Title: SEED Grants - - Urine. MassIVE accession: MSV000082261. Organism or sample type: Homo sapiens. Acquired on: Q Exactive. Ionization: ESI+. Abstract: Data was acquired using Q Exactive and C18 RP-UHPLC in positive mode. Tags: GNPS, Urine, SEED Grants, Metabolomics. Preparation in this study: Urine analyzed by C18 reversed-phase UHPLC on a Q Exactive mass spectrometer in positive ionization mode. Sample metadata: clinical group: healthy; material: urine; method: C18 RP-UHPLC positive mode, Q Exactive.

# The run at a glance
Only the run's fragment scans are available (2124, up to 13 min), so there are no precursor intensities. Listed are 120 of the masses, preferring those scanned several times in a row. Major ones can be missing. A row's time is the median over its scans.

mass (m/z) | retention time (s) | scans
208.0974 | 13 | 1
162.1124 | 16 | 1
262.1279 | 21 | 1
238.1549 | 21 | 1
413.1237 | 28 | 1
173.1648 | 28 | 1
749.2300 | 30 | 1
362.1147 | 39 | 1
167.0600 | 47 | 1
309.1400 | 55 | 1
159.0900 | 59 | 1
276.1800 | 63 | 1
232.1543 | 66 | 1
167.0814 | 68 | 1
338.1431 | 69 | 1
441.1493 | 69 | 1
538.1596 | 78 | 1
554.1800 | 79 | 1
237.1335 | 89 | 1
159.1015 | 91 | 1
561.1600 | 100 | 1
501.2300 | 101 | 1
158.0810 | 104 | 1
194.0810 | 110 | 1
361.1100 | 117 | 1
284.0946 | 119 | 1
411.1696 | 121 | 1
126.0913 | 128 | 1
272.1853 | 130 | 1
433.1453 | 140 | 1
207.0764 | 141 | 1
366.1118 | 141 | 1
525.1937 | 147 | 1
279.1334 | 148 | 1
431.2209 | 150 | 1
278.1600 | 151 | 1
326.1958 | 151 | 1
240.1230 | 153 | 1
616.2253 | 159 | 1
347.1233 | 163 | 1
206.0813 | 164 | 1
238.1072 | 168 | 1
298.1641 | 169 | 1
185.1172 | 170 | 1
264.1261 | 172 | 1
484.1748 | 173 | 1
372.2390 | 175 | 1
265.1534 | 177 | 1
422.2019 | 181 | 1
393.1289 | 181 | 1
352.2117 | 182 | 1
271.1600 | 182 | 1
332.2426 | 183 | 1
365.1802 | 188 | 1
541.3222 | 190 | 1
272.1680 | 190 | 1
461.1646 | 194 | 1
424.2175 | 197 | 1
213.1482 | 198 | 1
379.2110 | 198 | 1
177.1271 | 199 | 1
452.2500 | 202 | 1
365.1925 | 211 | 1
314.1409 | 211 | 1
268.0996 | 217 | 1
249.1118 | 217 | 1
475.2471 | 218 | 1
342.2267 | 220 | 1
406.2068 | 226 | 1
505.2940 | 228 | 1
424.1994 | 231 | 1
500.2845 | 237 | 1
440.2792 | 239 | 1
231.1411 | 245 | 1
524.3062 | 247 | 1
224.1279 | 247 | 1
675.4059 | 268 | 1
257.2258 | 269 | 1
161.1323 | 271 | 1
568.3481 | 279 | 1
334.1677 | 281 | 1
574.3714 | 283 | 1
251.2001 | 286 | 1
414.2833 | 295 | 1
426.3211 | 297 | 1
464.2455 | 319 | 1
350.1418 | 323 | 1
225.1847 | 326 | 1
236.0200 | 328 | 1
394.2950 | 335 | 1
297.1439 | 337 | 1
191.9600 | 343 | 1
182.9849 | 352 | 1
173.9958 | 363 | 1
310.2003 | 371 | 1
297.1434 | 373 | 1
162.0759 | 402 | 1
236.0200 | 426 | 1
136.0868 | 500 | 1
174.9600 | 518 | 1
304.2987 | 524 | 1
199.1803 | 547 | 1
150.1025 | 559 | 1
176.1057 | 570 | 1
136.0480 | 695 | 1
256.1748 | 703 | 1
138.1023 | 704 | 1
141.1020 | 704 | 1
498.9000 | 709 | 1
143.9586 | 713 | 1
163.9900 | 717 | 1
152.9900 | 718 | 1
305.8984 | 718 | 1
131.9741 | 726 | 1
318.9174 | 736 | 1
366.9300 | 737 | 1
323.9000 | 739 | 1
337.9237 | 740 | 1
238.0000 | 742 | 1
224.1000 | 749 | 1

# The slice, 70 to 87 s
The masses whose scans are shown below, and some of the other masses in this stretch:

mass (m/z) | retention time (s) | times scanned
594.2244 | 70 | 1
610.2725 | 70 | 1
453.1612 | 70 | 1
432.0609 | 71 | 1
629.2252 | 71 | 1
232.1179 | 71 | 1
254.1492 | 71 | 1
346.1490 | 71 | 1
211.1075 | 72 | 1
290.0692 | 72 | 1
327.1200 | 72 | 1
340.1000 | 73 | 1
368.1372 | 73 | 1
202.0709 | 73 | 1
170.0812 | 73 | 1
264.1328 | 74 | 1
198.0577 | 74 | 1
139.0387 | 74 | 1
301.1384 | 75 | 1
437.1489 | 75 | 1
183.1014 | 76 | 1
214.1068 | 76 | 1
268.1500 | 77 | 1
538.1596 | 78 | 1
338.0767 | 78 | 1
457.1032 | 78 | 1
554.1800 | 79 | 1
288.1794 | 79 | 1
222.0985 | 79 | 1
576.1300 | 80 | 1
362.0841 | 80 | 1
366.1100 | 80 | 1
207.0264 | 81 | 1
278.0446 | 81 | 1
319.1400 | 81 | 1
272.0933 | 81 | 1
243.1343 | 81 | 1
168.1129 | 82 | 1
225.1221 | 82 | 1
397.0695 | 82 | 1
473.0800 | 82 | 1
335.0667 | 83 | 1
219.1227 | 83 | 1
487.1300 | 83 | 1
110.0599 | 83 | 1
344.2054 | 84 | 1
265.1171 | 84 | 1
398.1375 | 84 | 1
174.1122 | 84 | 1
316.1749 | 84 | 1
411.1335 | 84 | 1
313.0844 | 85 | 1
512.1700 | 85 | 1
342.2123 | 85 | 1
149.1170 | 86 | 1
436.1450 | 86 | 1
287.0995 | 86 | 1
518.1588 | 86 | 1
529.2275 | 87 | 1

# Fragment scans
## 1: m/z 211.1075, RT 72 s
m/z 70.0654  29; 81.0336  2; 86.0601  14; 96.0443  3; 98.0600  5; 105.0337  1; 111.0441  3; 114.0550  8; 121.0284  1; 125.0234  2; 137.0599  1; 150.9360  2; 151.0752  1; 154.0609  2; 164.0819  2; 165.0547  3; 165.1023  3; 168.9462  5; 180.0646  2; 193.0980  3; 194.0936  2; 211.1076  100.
C10H15N2O3+; most likely C10H14N2O3 as [M+H]+. No structure assigned. Confidence 0.95. Class: Carboxylic acids and derivatives.
Chance of each structure for C10H14N2O3 [M+H]+: 26% Cyclic-Pro-hyp, O=C1C2CC(O)CN2C(=O)C2CCCN12; 74% not listed

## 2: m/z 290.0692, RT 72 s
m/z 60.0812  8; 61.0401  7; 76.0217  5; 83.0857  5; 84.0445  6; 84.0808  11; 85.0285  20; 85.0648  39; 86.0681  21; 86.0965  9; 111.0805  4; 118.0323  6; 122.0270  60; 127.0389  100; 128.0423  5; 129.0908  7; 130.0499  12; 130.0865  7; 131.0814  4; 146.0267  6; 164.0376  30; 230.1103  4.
C11H16NO6S+; most likely C11H15NO6S as [M+H]+. No structure assigned. Confidence 0.83. Class: Carboxylic acids and derivatives.

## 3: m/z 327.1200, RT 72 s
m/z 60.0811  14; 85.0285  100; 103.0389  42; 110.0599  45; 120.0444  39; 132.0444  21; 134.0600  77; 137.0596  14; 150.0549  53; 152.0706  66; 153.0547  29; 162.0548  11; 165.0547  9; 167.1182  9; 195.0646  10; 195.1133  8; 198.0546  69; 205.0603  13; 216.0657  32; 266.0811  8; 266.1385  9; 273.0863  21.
C14H19N2O7+; most likely C14H18N2O7 as [M+H]+. No structure assigned. Confidence 0.80.

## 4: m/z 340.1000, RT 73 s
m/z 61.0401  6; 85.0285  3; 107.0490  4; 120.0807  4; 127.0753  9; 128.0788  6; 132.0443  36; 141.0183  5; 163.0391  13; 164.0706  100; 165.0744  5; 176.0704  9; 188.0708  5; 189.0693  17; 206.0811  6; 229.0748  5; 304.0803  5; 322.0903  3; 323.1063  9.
C15H18NO8+; most likely C15H17NO8 as [M+H]+. No structure assigned. Confidence 0.98.

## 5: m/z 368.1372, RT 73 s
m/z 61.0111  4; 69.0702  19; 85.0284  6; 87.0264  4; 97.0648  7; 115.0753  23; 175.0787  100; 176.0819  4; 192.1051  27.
Neutral losses: C6H8O6 to 192.1051. Fragments with one fitting formula: 115.0753 C6H11O2+, 97.0648 C6H9O+, 85.0284 C4H5O2+, 69.0702 C5H9+. Ranked ion formulas (unconfirmed): C14H26NO8S+, score 0.55.

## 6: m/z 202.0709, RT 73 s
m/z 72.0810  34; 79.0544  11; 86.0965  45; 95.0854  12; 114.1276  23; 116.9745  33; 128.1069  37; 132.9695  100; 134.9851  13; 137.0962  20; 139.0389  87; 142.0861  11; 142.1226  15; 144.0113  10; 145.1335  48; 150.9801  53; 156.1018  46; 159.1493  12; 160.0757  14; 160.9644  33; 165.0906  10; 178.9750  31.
Best ion formula, uncertain: C8H12NO5+. This ion alone may not settle the call. Some main peaks are unassigned, so the spectrum may be mixed.

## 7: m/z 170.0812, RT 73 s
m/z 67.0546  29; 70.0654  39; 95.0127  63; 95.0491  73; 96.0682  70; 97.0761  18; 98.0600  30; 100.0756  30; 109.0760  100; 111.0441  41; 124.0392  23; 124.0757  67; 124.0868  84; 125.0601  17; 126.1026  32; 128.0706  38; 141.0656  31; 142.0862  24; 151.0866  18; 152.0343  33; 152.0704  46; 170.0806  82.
Neutral losses: H2O to 152.0704, C2H2O to 128.0706, CH2O2 to 124.0757, C2H5NO2 to 95.0491. Ion formula C8H12NO3+; adduct and structure open. Confidence 0.99.
Chance of each structure for C8H11NO3 [M+H]+: 11% 2-[[(2E,4E)-hexa-2,4-dienoyl]amino]acetic acid, CC=CC=CC(=O)NCC(=O)O (in silico); 89% not listed

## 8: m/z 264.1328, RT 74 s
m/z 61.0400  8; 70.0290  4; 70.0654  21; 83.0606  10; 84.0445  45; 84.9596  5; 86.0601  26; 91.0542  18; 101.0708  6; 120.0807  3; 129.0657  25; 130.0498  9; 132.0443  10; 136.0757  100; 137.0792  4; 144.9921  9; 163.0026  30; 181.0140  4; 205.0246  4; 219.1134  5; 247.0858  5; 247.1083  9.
Fragments with one fitting formula: 136.0757 C8H10NO+, 129.0657 C5H9N2O2+, 86.0601 C4H8NO+, 84.0445 C4H6NO+, 70.0654 C4H8N+. Often a marker: 136.0757 (tyrosine immonium), 84.0445 (glutamate or glutamine fragment), 70.0654 (proline immonium); isomers are possible. Ranked ion formulas (unconfirmed): C13H18N3O3+, score 0.58. If right, neutral C13H17N3O3, [M+H]+.

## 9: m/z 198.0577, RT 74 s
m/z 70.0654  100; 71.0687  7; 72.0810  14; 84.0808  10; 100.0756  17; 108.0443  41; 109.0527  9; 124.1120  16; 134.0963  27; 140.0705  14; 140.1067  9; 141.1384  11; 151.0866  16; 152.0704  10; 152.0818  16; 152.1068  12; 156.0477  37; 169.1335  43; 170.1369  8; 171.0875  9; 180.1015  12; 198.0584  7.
Neutral losses: C2H2O to 156.0477. Tentatively N-(4-hydroxy-3-methylsulfanylphenyl)acetamide, CSc1cc(NC(C)=O)ccc1O (C9H11NO2S, [M+H]+). This scan alone may not settle the call. Confidence 0.61.
Chance of each structure for C9H11NO2S [M+H]+: 61% N-(4-hydroxy-3-methylsulfanylphenyl)acetamide, CSc1cc(NC(C)=O)ccc1O; 39% not listed

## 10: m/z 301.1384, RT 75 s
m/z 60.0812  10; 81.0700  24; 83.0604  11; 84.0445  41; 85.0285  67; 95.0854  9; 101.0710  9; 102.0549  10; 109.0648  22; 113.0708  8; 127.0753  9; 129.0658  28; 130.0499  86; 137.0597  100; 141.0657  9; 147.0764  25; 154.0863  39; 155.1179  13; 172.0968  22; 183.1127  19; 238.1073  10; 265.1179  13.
C13H21N2O6+; most likely C13H20N2O6 as [M+H]+. No structure assigned. Confidence 0.92. Class: Carboxylic acids and derivatives.

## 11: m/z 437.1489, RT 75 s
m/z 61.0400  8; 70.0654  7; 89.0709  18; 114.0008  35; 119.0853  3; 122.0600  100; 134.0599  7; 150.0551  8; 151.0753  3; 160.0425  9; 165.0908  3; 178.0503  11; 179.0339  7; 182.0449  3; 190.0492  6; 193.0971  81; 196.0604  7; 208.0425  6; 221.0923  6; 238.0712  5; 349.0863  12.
C19H25N4O6S+; most likely C19H24N4O6S as [M+H]+. No structure assigned. Confidence 0.93. Class: Peptidomimetics.
Chance of each structure for C19H24N4O6S [M+H]+: 21% CC(N)C(=O)NC(C(=O)NC1C(=O)N2C1SC(C)(C)C2C(=O)O)c1ccc(O)cc1 (in silico); 79% not listed

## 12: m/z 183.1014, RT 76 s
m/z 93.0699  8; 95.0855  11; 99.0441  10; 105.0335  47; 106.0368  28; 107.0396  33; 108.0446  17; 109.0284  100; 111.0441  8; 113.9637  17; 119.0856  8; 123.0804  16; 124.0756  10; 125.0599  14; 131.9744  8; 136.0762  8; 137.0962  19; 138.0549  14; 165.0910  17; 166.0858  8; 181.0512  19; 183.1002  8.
C10H15O3+; most likely C10H14O3 as [M+H]+. No structure assigned. Confidence 0.90.

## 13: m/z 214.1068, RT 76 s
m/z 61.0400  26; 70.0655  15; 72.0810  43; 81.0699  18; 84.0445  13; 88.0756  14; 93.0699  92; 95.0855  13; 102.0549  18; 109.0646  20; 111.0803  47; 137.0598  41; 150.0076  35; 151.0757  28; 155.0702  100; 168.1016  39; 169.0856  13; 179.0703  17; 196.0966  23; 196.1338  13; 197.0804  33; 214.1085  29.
Ion formula C10H16NO4+; adduct and structure open. Confidence 1.00.

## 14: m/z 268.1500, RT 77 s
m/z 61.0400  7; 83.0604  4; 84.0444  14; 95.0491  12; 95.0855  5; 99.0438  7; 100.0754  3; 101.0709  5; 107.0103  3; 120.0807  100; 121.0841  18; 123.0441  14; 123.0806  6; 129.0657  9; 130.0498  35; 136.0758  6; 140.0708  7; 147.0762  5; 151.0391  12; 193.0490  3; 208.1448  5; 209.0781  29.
Fragments with one fitting formula: 130.0498 C5H8NO3+, 95.0855 C7H11+, 84.0444 C4H6NO+.

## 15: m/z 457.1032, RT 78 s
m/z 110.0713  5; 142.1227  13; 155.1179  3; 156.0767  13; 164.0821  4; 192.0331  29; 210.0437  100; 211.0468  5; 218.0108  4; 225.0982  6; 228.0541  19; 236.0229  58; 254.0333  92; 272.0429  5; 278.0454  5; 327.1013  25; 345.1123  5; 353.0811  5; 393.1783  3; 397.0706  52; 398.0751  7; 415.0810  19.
Fragments with one fitting formula: 156.0767 C6H10N3O2+, 142.1227 C8H16NO+.

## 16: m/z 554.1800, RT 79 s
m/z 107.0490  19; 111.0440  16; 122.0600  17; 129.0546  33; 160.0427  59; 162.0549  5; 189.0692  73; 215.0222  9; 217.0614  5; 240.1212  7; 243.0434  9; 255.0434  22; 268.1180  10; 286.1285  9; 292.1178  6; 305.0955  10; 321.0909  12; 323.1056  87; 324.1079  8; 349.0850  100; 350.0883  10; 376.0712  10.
Fragments with one fitting formula: 111.0440 C6H7O2+. Ranked ion formulas (unconfirmed): C32H28NO8+, score 0.48.

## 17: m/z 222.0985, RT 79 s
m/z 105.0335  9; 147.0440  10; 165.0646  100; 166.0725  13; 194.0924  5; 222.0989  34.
Ion formula C9H12N5O2+; adduct and structure open. Confidence 0.93. Class: Pteridines and derivatives.

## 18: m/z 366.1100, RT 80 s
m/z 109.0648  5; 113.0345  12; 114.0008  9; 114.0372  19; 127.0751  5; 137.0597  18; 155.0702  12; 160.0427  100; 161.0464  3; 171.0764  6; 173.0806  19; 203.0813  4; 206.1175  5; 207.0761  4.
Best ion formula, uncertain: C16H20N3O5S+. Confidence 0.68.
Chance of each structure for C16H19N3O5S [M+H]+: 10% Amoxicillin, CC1(C)SC2C(NC(=O)C(N)c3ccc(O)cc3)C(=O)N2C1C(=O)O; 90% not listed

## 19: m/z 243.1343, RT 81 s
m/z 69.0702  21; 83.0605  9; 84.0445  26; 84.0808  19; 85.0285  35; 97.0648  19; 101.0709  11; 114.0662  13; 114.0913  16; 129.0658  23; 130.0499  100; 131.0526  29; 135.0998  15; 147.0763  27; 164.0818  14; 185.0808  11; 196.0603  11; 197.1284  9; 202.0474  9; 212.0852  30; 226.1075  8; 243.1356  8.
C11H19N2O4+; most likely C11H18N2O4 as [M+H]+. No structure assigned. Confidence 0.97. Class: Carboxylic acids and derivatives.

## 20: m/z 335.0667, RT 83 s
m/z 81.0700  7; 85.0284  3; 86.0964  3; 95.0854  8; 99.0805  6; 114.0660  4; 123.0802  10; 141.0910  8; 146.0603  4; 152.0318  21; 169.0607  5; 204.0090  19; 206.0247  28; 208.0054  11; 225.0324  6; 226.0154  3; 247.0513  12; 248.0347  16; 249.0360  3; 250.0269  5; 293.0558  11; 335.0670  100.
C13H16N2NaO5S+; most likely C13H16N2O5S as [M+Na]+. No structure assigned. Confidence 0.97. Class: Carboxylic acids and derivatives.
Chance of each structure for C13H16N2O5S [M+Na]+: 45% Acetaminophen mercapturate, CC(=O)Nc1ccc(O)c(SCC(NC(C)=O)C(=O)O)c1; 55% not listed

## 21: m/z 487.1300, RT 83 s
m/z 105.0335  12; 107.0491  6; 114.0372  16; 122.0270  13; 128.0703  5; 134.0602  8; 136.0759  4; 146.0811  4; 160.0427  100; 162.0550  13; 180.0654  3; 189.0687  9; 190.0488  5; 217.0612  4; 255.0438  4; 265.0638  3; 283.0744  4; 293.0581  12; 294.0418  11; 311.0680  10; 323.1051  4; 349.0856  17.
Best ion formula, uncertain: C19H27N4O7S2+. Confidence 0.69.

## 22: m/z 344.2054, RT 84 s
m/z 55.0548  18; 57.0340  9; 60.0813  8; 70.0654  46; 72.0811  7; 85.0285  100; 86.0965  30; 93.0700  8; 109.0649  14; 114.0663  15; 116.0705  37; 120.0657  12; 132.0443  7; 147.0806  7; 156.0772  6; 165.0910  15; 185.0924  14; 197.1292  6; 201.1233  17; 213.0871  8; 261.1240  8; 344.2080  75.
[M+H]+ of CAR 10:2;O2, C17H29NO6 (rule-based lipid annotation).

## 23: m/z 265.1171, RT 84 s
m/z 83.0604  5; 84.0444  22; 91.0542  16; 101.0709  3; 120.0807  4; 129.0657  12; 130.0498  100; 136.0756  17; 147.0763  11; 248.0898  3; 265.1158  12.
[M+H]+, C13H16N2O4, NC(=O)CCC(NC(=O)Cc1ccccc1)C(=O)O, Phenylacetylglutamine [level 2]. Compound class: Carboxylic acids and derivatives.

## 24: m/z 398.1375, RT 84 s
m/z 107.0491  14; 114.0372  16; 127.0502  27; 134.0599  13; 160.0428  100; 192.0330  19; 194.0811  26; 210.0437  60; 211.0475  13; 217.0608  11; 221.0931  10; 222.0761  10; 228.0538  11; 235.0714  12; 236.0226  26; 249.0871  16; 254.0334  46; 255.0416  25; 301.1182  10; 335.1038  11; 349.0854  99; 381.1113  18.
Ion formula C17H24N3O6S+; adduct and structure open. Confidence 0.97.

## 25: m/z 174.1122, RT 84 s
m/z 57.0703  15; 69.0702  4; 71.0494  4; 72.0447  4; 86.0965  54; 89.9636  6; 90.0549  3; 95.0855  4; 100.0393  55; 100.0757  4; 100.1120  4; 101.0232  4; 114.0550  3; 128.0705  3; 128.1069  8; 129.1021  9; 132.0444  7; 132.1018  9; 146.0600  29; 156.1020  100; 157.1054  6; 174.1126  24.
Ion formula C8H16NO3+; adduct and structure open. Confidence 1.00.

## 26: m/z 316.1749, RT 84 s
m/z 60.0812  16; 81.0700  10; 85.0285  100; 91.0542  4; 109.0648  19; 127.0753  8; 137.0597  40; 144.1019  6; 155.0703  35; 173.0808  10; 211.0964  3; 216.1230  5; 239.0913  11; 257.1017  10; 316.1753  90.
[M+H]+ of CAR 8:2;O2, C15H25NO6 (rule-based lipid annotation).

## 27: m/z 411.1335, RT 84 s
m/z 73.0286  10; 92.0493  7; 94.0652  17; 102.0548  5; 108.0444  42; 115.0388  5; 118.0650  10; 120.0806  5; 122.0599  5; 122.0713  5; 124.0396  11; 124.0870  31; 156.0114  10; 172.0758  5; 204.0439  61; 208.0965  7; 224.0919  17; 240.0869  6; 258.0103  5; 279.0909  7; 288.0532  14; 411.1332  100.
C17H23N4O6S+; most likely C17H22N4O6S as [M+H]+. No structure assigned. Confidence 0.95. Class: Benzene and substituted derivatives.
Chance of each structure for C17H22N4O6S [M+H]+: 22% Cc1cc(C)nc(NS(=O)(=O)c2ccc(NC3OCC(O)C(O)C3O)cc2)n1 (in silico); 78% not listed

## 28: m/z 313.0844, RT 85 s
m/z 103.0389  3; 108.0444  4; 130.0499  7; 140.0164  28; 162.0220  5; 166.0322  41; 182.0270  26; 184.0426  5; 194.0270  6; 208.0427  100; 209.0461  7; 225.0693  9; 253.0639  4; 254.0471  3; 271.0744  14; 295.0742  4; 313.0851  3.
Comes out with scan 20, and together they fit one molecule, C13H16N2O5S, as [M+Na]+ there and [M+H]+ here. Neutral losses: C2H2O to 271.0744. Likely Acetaminophen mercapturate, CC(=O)Nc1ccc(O)c(SCC(NC(C)=O)C(=O)O)c1 (C13H16N2O5S, [M+H]+). Confidence 0.75. Class: Carboxylic acids and derivatives.
Chance of each structure for C13H16N2O5S [M+H]+: 75% Acetaminophen mercapturate, CC(=O)Nc1ccc(O)c(SCC(NC(C)=O)C(=O)O)c1; 25% not listed

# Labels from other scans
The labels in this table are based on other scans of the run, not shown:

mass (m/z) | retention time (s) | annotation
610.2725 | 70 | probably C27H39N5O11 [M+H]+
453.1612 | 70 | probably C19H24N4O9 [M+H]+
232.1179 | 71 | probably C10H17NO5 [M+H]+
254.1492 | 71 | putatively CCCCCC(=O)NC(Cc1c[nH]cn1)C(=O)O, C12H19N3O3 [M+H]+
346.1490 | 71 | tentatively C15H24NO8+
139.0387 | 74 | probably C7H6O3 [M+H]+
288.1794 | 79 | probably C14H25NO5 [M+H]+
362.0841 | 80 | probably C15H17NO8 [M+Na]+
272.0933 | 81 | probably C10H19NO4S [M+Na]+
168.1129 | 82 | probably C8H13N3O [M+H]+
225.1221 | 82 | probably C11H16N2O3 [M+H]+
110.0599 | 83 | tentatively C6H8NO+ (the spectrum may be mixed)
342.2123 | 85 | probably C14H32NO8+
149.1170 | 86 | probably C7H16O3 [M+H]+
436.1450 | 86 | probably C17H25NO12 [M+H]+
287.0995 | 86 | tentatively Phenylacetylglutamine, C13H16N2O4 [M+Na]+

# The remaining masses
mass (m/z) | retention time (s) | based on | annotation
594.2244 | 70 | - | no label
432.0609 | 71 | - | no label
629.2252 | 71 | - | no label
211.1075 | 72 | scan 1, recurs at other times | probably C10H14N2O3 [M+H]+ (perhaps background, or a peak's tail)
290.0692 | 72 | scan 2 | probably C11H15NO6S [M+H]+
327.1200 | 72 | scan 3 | probably C14H18N2O7 [M+H]+
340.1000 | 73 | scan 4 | probably C15H17NO8 [M+H]+
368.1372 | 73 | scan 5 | no label
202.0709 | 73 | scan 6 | tentatively C8H12NO5+ (the spectrum may be mixed)
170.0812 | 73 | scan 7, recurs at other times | C8H12NO3+ (perhaps background, or a peak's tail)
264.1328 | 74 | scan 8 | no label
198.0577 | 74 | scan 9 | tentatively N-(4-hydroxy-3-methylsulfanylphenyl)acetamide, C9H11NO2S [M+H]+
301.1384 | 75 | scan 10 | probably C13H20N2O6 [M+H]+
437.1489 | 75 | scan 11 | probably C19H24N4O6S [M+H]+
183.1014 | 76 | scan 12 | probably C10H14O3 [M+H]+
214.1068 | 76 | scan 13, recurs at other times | C10H16NO4+ (perhaps background, or a peak's tail)
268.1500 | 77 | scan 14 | no label
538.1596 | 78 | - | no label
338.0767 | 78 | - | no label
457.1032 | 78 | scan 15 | no label
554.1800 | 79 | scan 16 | no label
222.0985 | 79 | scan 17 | C9H12N5O2+
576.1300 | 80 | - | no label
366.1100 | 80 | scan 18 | tentatively C16H20N3O5S+
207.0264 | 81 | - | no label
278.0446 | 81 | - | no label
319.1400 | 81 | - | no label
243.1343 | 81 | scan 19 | probably C11H18N2O4 [M+H]+
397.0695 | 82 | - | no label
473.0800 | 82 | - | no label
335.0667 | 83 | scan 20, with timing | probably [M+Na]+ of the molecule that gives 313.0844 (likely Acetaminophen mercapturate)
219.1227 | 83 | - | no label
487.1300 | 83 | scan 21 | tentatively C19H27N4O7S2+
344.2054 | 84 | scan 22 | CAR 10:2;O2, C17H29NO6 [M+H]+
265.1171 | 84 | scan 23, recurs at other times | putatively Phenylacetylglutamine, C13H16N2O4 [M+H]+ (perhaps background, or a peak's tail)
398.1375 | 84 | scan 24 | C17H24N3O6S+
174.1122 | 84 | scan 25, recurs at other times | C8H16NO3+ (perhaps background, or a peak's tail)
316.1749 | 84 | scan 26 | CAR 8:2;O2, C15H25NO6 [M+H]+
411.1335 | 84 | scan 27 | probably C17H22N4O6S [M+H]+
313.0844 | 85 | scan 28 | likely Acetaminophen mercapturate, C13H16N2O5S [M+H]+
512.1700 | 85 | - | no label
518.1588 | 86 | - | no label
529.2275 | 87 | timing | probably [2M+H]+ of the molecule that gives 287.0995 (tentatively Phenylacetylglutamine)

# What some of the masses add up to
- At 85 s, 2 masses probably come from one molecule, likely Acetaminophen mercapturate (C13H16N2O5S): 313.0844 [M+H]+ and 335.0667 [M+Na]+.
- At 86 s, 2 masses probably come from one molecule, tentatively Phenylacetylglutamine (C13H16N2O4): 287.0995 [M+Na]+ and 529.2275 [2M+H]+.